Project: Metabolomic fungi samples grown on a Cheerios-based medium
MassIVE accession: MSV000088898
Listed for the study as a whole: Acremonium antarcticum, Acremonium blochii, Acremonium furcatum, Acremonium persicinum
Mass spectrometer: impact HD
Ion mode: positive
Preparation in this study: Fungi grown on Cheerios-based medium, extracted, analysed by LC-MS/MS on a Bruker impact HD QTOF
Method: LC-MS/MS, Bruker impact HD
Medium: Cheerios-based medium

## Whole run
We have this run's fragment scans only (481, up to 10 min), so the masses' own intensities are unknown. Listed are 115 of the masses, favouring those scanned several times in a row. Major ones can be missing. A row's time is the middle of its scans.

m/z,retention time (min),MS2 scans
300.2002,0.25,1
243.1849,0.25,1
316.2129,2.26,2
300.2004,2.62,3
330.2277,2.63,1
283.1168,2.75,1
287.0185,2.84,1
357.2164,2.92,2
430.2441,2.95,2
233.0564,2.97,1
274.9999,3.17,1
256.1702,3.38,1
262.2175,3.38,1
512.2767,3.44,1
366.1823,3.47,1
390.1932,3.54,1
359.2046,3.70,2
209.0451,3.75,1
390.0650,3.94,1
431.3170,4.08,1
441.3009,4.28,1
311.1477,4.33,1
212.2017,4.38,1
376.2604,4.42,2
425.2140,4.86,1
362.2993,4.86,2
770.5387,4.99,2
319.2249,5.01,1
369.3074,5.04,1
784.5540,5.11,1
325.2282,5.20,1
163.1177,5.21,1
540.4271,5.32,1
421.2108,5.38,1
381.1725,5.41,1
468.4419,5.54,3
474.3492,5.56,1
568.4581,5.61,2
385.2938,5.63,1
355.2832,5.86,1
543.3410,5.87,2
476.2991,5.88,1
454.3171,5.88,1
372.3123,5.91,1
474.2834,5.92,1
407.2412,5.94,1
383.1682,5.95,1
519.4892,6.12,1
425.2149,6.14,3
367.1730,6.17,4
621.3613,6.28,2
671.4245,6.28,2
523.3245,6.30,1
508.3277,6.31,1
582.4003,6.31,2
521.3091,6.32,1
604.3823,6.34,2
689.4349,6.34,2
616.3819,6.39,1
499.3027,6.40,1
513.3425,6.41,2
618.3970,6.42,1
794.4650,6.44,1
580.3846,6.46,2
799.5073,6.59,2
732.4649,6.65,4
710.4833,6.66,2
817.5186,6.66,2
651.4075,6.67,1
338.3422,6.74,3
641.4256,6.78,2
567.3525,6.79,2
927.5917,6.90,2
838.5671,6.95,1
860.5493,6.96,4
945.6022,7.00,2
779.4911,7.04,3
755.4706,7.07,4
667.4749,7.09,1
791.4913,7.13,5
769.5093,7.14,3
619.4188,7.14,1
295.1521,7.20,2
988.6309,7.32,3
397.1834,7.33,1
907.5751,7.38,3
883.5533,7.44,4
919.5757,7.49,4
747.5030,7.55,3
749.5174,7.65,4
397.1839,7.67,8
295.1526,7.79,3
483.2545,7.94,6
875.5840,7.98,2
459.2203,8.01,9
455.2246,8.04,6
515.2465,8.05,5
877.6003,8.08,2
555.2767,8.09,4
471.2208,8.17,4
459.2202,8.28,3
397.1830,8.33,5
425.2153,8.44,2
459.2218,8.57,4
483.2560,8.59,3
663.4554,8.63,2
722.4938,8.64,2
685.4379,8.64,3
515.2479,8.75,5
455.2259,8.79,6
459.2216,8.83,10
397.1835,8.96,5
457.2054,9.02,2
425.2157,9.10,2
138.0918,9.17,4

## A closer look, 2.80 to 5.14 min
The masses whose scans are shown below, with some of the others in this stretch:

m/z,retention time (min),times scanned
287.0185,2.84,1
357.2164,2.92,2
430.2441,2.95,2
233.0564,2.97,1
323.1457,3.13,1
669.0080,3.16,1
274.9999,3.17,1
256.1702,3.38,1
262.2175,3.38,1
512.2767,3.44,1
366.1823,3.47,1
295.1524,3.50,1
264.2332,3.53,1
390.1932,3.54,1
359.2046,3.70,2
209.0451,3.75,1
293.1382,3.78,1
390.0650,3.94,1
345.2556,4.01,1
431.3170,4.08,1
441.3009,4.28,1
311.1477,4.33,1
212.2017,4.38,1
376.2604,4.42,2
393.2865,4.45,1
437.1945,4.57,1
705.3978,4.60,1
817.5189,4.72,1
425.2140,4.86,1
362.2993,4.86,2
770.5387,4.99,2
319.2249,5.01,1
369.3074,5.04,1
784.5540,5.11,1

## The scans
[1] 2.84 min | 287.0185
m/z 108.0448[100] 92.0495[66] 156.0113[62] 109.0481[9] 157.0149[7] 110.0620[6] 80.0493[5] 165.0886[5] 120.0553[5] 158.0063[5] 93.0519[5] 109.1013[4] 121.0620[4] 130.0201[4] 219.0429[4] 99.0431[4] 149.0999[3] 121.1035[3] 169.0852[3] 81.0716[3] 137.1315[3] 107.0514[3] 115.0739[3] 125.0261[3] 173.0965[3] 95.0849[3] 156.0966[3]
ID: Small ions: 80.0493 C5H6N+.

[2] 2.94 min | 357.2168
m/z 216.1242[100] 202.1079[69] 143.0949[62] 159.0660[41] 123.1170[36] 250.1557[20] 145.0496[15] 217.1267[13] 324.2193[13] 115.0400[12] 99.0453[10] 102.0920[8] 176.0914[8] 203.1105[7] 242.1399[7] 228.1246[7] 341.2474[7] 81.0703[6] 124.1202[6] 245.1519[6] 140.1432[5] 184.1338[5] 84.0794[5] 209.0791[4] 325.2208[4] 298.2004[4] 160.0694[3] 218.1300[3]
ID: Likely magnesium adduct ion: MgC17H34N2O2Cl+. (p = 0.51)

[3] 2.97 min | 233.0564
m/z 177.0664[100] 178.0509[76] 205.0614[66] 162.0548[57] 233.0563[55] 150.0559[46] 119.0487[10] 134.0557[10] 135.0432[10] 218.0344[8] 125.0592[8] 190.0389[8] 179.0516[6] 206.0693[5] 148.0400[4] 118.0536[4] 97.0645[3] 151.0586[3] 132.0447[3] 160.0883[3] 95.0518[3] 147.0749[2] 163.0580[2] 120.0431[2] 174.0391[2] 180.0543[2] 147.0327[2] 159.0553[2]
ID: Likely formula C11H8N2O4 ([M+H]+, ion C11H9N2O4+). (p = 0.71).
Assigned peaks: 233.0563 = C11H9N2O4+ (precursor); 205.0614 = C10H9N2O3+ loss of CO; 178.0509 = C9H8NO3+ loss of C2HNO; 177.0664 = C9H9N2O2+ loss of C2O2; 162.0548 = C9H8NO2+ loss of C2HNO2; 150.0559 = C8H8NO2+ loss of C3HNO2; 148.0400 = C8H6NO2+ loss of C3H3NO2; 135.0432 = C8H7O2+ loss of C3H2N2O2; 119.0487 = C8H7O+

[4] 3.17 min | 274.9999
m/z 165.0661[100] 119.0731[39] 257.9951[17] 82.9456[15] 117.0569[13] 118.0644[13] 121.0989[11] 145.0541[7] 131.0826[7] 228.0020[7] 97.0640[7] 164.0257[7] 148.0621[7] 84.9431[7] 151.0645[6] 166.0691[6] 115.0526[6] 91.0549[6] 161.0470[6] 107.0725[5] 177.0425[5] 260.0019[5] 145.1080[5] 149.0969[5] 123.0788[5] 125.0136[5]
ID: Tentative composition C10H9Cl2N2O3+. (p = 0.53).
Assigned peaks: 165.0661 = C8H9N2O2+; 164.0257 = C9H7ClN+; 125.0136 = C7H6Cl+; 118.0644 = C8H8N+; 115.0526 = C9H7+; 97.0640 = C6H9O+; 91.0549 = C7H7+; 82.9456 = CHCl2+

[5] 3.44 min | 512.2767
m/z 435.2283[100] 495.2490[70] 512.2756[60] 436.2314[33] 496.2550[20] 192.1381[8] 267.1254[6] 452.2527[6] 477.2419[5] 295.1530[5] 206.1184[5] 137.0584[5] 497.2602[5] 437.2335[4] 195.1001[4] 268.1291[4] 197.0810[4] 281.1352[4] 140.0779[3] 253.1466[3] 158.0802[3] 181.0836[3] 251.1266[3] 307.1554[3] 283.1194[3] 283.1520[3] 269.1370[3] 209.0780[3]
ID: Neutral losses: NH3 to 495.2490. Candidate ion formulas, none certain: C28H38N3O6+, score 0.53. Under C28H38N3O6+: assigned product ions: 495.2490 C28H35N2O6+, 452.2527 C26H34N3O4+, 435.2283 C26H31N2O4+, 295.1530 C16H23O5+, 206.1184 C12H16NO2+, 192.1381 C12H18NO+.

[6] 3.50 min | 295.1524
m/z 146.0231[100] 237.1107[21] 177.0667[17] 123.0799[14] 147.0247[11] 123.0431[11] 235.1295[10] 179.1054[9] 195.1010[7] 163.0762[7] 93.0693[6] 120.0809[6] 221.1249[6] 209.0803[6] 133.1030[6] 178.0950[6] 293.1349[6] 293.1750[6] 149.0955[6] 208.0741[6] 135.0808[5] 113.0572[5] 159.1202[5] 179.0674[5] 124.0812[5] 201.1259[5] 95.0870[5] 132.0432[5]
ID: Tentative composition C16H23O5+. A better scan would help confirm this. Some main peaks are unassigned, so the spectrum may be mixed.

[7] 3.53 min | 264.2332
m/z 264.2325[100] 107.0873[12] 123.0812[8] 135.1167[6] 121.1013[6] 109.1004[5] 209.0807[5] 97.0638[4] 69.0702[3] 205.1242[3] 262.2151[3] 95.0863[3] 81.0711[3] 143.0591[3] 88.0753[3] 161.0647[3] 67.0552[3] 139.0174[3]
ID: Tentative composition C17H30NO+. A better scan would help confirm this. (p = 0.86).
Assigned peaks: 264.2325 = C17H30NO+ (precursor); 135.1167 = C10H15+; 121.1013 = C9H13+; 109.1004 = C8H13+; 97.0638 = C6H9O+; 95.0863 = C7H11+; 88.0753 = C4H10NO+; 69.0702 = C5H9+; 67.0552 = C5H7+

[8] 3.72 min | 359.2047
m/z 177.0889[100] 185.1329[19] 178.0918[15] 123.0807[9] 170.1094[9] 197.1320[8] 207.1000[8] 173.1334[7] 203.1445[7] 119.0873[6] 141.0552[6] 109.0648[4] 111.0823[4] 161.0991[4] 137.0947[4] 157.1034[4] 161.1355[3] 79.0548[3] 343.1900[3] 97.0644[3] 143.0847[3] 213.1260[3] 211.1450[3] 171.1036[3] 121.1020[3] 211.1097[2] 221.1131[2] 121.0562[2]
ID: Tentative composition C22H31O2S+. A better scan would help confirm this. Some main peaks are unassigned, so the spectrum may be mixed.

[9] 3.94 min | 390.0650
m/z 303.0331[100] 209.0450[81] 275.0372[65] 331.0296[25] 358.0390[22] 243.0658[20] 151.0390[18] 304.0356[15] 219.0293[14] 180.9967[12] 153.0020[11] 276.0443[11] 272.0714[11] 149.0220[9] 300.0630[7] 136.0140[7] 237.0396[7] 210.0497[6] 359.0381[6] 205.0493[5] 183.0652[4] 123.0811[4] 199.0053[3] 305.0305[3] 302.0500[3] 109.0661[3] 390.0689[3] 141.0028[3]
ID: Likely formula C18H15NO7S ([M+H]+, ion C18H16NO7S+). (p = 0.77).
Assigned peaks: 358.0390 = C17H12NO6S+ loss of CH4O; 303.0331 = C15H11O5S+ loss of C3H5NO2; 275.0372 = C14H11O4S+; 243.0658 = C14H11O4+; 237.0396 = C11H9O6+; 219.0293 = C11H7O5+; 209.0450 = C10H9O5+; 205.0493 = C11H9O4+; 183.0652 = C9H11O4+; 151.0390 = C8H7O3+; 149.0220 = C8H5O3+

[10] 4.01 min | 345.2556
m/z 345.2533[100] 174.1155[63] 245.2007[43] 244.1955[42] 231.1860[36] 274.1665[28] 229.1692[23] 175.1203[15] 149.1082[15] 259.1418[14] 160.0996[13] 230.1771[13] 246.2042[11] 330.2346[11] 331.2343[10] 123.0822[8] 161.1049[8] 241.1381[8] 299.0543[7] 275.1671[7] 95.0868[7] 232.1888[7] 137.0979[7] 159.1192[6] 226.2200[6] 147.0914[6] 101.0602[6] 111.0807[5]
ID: Likely formula C21H32N2O2 ([M+H]+, ion C21H33N2O2+). (p = 0.72).
Assigned peaks: 345.2533 = C21H33N2O2+ (precursor); 259.1418 = C15H19N2O2+ loss of C6H14; 245.2007 = C16H25N2+; 231.1860 = C15H23N2+; 229.1692 = C15H21N2+; 149.1082 = C9H13N2+; 147.0914 = C9H11N2+; 111.0807 = C7H11O+; 101.0602 = C5H9O2+

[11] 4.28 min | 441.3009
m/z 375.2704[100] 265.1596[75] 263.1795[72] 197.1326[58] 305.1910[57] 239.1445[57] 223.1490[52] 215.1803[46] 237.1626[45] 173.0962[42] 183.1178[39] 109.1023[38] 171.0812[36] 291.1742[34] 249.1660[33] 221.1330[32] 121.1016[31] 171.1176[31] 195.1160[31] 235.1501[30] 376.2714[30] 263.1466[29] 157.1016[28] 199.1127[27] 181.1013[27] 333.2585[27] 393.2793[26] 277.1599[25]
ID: Tentative composition C28H41O4+. (p = 0.53).
Assigned peaks: 393.2793 = C27H37O2+ loss of CH4O2; 375.2704 = C27H35O+; 333.2585 = C25H33+; 265.1596 = C19H21O+; 263.1795 = C20H23+; 239.1445 = C17H19O+; 237.1626 = C18H21+; 223.1490 = C17H19+; 221.1330 = C17H17+; 215.1803 = C16H23+; 199.1127 = C14H15O+; 197.1326 = C15H17+; 195.1160 = C15H15+; 183.1178 = C14H15+; 181.1013 = C14H13+; 173.0962 = C12H13O+; 171.1176 = C13H15+; 171.0812 = C12H11O+; 157.1016 = C12H13+; 121.1016 = C9H13+
Candidates for C28H40O4 [M+H]+, with the chance of each: 15% CC(C=CC(CO)C(C)(C)O)C1CCC2=C3C=CC4=CC(=O)CCC4(C)C3CC(O)C21C; 10% Asperergoster A, CC(C=CC(C)C(C)(C)O)C1CC(O)C2=C3C=CC4=CC(=O)CCC4(C)C3CC(O)C21C; 4% CC(C)C(C)C=CC(C)C1CC(O)C2=C3C=CC4=CC(=O)CCC4(C)C3(O)C(O)CC21C; 71% other

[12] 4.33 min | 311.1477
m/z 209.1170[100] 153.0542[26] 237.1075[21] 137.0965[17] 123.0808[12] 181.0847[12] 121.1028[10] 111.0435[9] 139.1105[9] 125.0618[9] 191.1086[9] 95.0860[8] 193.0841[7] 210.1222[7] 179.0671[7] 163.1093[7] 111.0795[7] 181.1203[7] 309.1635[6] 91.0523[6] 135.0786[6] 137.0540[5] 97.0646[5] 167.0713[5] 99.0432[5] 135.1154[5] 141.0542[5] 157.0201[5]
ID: Likely formula C16H22O6 ([M+H]+, ion C16H23O6+). A better scan would help confirm this. (p = 0.75).
Assigned peaks: 209.1170 = C12H17O3+; 193.0841 = C11H13O3+; 181.0847 = C10H13O3+; 153.0542 = C8H9O3+; 141.0542 = C7H9O3+; 139.1105 = C9H15O+; 137.0965 = C9H13O+; 135.1154 = C10H15+; 111.0795 = C7H11O+; 111.0435 = C6H7O2+; 99.0432 = C5H7O2+; 97.0646 = C6H9O+; 95.0860 = C7H11+

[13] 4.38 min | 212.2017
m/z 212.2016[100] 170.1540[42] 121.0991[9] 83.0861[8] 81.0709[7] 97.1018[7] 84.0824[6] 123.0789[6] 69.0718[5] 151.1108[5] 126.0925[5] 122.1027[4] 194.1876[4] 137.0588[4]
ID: Likely formula C13H25NO ([M+H]+, ion C13H26NO+). (p = 0.84).
Assigned peaks: 212.2016 = C13H26NO+ (precursor); 170.1540 = C10H20NO+ loss of C3H6; 97.1018 = C7H13+; 83.0861 = C6H11+; 81.0709 = C6H9+
Candidates for C13H25NO [M+H]+, with the chance of each: 33% N-Ethyl-4-menthane-3-carboxamide, CCNC(=O)C1CC(C)CCC1C(C)C; 67% other

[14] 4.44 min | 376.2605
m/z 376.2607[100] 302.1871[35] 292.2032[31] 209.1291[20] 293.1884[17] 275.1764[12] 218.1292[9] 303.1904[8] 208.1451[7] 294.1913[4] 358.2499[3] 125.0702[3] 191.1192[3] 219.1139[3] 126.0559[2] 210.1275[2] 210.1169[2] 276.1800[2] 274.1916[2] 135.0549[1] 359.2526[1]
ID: [M+H]+ of C21H33N3O3, probably CC(C)(C)C(=O)Nc1cc(NC(=O)C(C)(C)C)cc(NC(=O)C(C)(C)C)c1. (p = 0.71). Class: Benzene and substituted derivatives.
Assigned peaks: 376.2607 = C21H34N3O3+ (precursor); 358.2499 = C21H32N3O2+ loss of H2O; 275.1764 = C16H23N2O2+ from *c1cc(NC(=O)C(C)(C)C)cc(NC(=O)C(C)(C)C)c1; 274.1916 = C16H24N3O+; 219.1139 = C12H15N2O2+; 218.1292 = C12H16N3O+; 209.1291 = C11H17N2O2+; 126.0559 = C6H8NO2+; 125.0702 = C6H9N2O+
Candidates for C21H33N3O3 [M+H]+, with the chance of each: 71% CC(C)(C)C(=O)Nc1cc(NC(=O)C(C)(C)C)cc(NC(=O)C(C)(C)C)c1; 29% other

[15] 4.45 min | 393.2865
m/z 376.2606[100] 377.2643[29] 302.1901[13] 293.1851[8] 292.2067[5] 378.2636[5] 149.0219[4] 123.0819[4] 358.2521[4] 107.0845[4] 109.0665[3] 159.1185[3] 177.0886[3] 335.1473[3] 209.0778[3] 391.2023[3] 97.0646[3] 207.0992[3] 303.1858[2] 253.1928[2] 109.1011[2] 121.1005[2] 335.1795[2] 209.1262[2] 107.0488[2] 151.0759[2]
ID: Appears at about the same time as scan 14, and the two masses fit one molecule, C21H33N3O3, as [M+H]+ there and [M+NH4]+ here. Tentatively CC(C)(C)C(=O)Nc1cc(NC(=O)C(C)(C)C)cc(NC(=O)C(C)(C)C)c1 (C21H33N3O3, [M+NH4]+). (p = 0.65). Class: Benzene and substituted derivatives.
Assigned peaks: 376.2606 = C21H34N3O3+ loss of NH3; 293.1851 = C16H25N2O3+
Candidates for C21H33N3O3 [M+NH4]+, with the chance of each: 65% CC(C)(C)C(=O)Nc1cc(NC(=O)C(C)(C)C)cc(NC(=O)C(C)(C)C)c1; 5% N-[3,5-bis(2-methylbutanoylamino)phenyl]-2-methylbutanamide, CCC(C)C(=O)Nc1cc(NC(=O)C(C)CC)cc(NC(=O)C(C)CC)c1; 30% other

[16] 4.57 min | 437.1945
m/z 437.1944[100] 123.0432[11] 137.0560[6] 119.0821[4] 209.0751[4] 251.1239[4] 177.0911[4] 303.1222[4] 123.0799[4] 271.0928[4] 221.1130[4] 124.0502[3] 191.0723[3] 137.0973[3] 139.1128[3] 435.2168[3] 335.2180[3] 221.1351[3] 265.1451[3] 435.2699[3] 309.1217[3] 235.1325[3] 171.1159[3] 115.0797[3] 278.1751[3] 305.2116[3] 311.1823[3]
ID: Tentative composition C24H30NaO6+. A better scan would help confirm this. (p = 0.79).
Assigned peaks: 437.1944 = C24H30NaO6+ (precursor); 303.1222 = C17H19O5+; 271.0928 = C14H16NaO4+; 251.1239 = C12H20NaO4+; 235.1325 = C14H19O3+; 221.1130 = C11H18NaO3+; 177.0911 = C11H13O2+; 171.1159 = C13H15+

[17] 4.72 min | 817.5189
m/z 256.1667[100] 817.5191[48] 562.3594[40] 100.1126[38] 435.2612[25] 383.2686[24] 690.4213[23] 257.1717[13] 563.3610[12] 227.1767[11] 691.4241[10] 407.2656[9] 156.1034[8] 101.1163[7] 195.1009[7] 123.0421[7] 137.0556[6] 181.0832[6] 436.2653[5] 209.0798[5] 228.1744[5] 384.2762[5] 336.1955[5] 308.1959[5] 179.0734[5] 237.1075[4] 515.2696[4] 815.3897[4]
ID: Tentative composition C41H69N8O9+. (p = 0.66).
Assigned peaks: 817.5191 = C41H69N8O9+ (precursor); 308.1959 = C16H26N3O3+; 228.1744 = C16H22N+; 227.1767 = C12H23N2O2+; 181.0832 = C6H9N6O+; 100.1126 = C6H14N+

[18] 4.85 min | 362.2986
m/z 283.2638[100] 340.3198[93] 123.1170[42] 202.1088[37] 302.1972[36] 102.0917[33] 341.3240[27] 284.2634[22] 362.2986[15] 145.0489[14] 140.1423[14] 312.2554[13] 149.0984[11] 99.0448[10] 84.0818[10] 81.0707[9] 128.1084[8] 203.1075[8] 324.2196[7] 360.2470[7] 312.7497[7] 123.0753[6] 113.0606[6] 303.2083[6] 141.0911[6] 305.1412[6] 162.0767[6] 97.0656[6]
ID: Small ions: 140.1423 C9H18N+, 123.1170 C9H15+, 113.0606 C6H9O2+, 99.0448 C5H7O2+, 97.0656 C6H9O+, 84.0818 C5H10N+, 81.0707 C6H9+.

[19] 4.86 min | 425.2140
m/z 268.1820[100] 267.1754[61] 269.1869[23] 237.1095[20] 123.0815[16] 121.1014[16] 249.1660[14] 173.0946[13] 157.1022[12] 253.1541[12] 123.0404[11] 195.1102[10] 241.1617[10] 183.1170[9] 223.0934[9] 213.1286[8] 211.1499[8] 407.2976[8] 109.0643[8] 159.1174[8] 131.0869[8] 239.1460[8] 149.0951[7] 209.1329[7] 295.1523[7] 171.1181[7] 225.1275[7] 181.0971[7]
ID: Small ions: 159.1174 C12H15+, 121.1014 C9H13+.

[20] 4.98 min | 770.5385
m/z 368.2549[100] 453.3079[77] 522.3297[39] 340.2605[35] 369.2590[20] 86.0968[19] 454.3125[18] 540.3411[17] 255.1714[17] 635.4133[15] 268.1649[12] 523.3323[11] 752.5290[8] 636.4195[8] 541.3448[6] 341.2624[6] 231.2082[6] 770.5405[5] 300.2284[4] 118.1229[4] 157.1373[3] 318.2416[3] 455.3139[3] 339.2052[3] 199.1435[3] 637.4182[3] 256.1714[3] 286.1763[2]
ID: [M+H]+ of C38H71N7O9; a weak lead is CCCCCCCC(=O)NCC(=O)NC(C)C(=O)NC(CC(C)C)C(=O)NC(C)(C)C(=O)NC(CO)C(=O)NC(C(=O)NC(CO)CC(C)C)C(C)CC or something close to it. (p = 0.52).
Assigned peaks: 770.5405 = C38H72N7O9+ (precursor); 752.5290 = C38H70N7O8+ loss of H2O; 636.4195 = C34H58N3O8+; 540.3411 = C26H46N5O7+; 522.3297 = C26H44N5O6+; 268.1649 = C13H22N3O3+; 255.1714 = C13H23N2O3+; 231.2082 = C17H27+; 86.0968 = C5H12N+
Candidates for C38H71N7O9 [M+H]+, with the chance of each: 23% CCCCCCCC(=O)NCC(=O)NC(C)C(=O)NC(CC(C)C)C(=O)NC(C)(C)C(=O)NC(CO)C(=O)NC(C(=O)NC(CO)CC(C)C)C(C)CC; 77% other

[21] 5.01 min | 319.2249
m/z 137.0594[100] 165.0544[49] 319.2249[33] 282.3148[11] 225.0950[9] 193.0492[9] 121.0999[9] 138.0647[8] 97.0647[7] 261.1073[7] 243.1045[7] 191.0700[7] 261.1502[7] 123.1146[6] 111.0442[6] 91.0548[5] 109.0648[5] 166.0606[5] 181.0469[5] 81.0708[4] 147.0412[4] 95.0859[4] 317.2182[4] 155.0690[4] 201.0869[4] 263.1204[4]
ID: Tentative composition C20H31O3+. (p = 0.76).
Assigned peaks: 191.0700 = C11H11O3+; 165.0544 = C9H9O3+; 155.0690 = C8H11O3+; 121.0999 = C9H13+; 111.0442 = C6H7O2+; 109.0648 = C7H9O+; 97.0647 = C6H9O+; 95.0859 = C7H11+; 91.0548 = C7H7+; 81.0708 = C6H9+

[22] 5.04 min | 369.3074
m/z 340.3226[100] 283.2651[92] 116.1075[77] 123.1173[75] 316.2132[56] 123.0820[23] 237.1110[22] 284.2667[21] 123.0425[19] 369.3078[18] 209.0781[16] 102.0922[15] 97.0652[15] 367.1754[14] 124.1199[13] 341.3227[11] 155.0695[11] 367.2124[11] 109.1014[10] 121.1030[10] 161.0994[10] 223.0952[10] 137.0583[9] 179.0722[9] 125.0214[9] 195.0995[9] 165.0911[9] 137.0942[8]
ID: Small ions: 123.1173 C9H15+, 116.1075 C6H14NO+, 109.1014 C8H13+, 102.0922 C5H12NO+.

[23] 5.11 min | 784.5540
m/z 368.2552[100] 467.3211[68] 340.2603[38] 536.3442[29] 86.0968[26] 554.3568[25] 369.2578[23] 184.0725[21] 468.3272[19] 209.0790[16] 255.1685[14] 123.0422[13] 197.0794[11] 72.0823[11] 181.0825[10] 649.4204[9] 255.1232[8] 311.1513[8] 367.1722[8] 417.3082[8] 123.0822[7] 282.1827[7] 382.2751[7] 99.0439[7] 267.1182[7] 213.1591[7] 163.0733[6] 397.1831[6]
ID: [M+H]+ of C39H73N7O9; a weak lead is CCCCCCCC(=O)NCC(=O)NC(C)C(=O)NC(CC(C)C)C(=O)NC(C)(CC)C(=O)NC(CO)C(=O)NC(C(=O)NC(CO)CC(C)C)C(C)CC or something close to it. (p = 0.52). Class: Polypeptides.
Assigned peaks: 554.3568 = C27H48N5O7+; 536.3442 = C27H46N5O6+; 255.1685 = C13H23N2O3+; 213.1591 = C11H21N2O2+; 197.0794 = C10H13O4+; 99.0439 = C5H7O2+; 86.0968 = C5H12N+
Candidates for C39H73N7O9 [M+H]+, with the chance of each: 26% CCCCCCCC(=O)NCC(=O)NC(C)C(=O)NC(CC(C)C)C(=O)NC(C)(CC)C(=O)NC(CO)C(=O)NC(C(=O)NC(CO)CC(C)C)C(C)CC; 74% other

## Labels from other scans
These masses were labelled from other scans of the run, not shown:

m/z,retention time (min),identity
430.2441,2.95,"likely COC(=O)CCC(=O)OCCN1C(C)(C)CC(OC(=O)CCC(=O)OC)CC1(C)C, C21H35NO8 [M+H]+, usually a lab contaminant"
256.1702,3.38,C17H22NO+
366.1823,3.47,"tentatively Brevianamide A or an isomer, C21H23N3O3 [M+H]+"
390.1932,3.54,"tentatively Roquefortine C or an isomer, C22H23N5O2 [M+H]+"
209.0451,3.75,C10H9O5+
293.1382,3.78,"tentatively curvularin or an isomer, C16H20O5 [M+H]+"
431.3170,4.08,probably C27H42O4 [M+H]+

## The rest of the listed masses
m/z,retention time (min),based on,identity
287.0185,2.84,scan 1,unlabelled
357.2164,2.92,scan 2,probably a magnesium adduct ion
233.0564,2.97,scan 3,probably C11H8N2O4 [M+H]+
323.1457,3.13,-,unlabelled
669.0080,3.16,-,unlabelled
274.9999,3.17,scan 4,tentatively C10H9Cl2N2O3+
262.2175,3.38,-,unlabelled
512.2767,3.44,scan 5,unlabelled
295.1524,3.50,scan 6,tentatively C16H23O5+ (the spectrum may be mixed)
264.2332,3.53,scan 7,tentatively C17H30NO+
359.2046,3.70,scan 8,tentatively C22H31O2S+ (the spectrum may be mixed)
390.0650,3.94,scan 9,probably C18H15NO7S [M+H]+
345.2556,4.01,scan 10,probably C21H32N2O2 [M+H]+
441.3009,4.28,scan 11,tentatively C28H41O4+
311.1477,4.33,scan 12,probably C16H22O6 [M+H]+
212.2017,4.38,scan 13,probably C13H25NO [M+H]+
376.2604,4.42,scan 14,"likely CC(C)(C)C(=O)Nc1cc(NC(=O)C(C)(C)C)cc(NC(=O)C(C)(C)C)c1, C21H33N3O3 [M+H]+, usually a lab contaminant"
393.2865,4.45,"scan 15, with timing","probably [M+NH4]+ of the molecule that gives 376.2604 (C21H33N3O3), usually a lab contaminant"
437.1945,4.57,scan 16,tentatively C24H30NaO6+
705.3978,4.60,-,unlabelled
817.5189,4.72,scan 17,tentatively C41H69N8O9+
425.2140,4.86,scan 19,unlabelled
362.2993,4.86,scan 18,unlabelled
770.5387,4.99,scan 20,"tentatively CCCCCCCC(=O)NCC(=O)NC(C)C(=O)NC(CC(C)C)C(=O)NC(C)(C)C(=O)NC(CO)C(=O)NC(C(=O)NC(CO)CC(C)C)C(C)CC or an isomer, C38H71N7O9 [M+H]+"
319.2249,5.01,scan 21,tentatively C20H31O3+
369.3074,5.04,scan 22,unlabelled
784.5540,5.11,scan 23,"tentatively CCCCCCCC(=O)NCC(=O)NC(C)C(=O)NC(CC(C)C)C(=O)NC(C)(CC)C(=O)NC(CO)C(=O)NC(C(=O)NC(CO)CC(C)C)C(C)CC or an isomer, C39H73N7O9 [M+H]+"

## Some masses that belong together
- At 4.42 min, 2 masses probably come from one molecule, likely CC(C)(C)C(=O)Nc1cc(NC(=O)C(C)(C)C)cc(NC(=O)C(C)(C)C)c1 (C21H33N3O3), usually a lab contaminant: 376.2604 [M+H]+ and 393.2865 [M+NH4]+.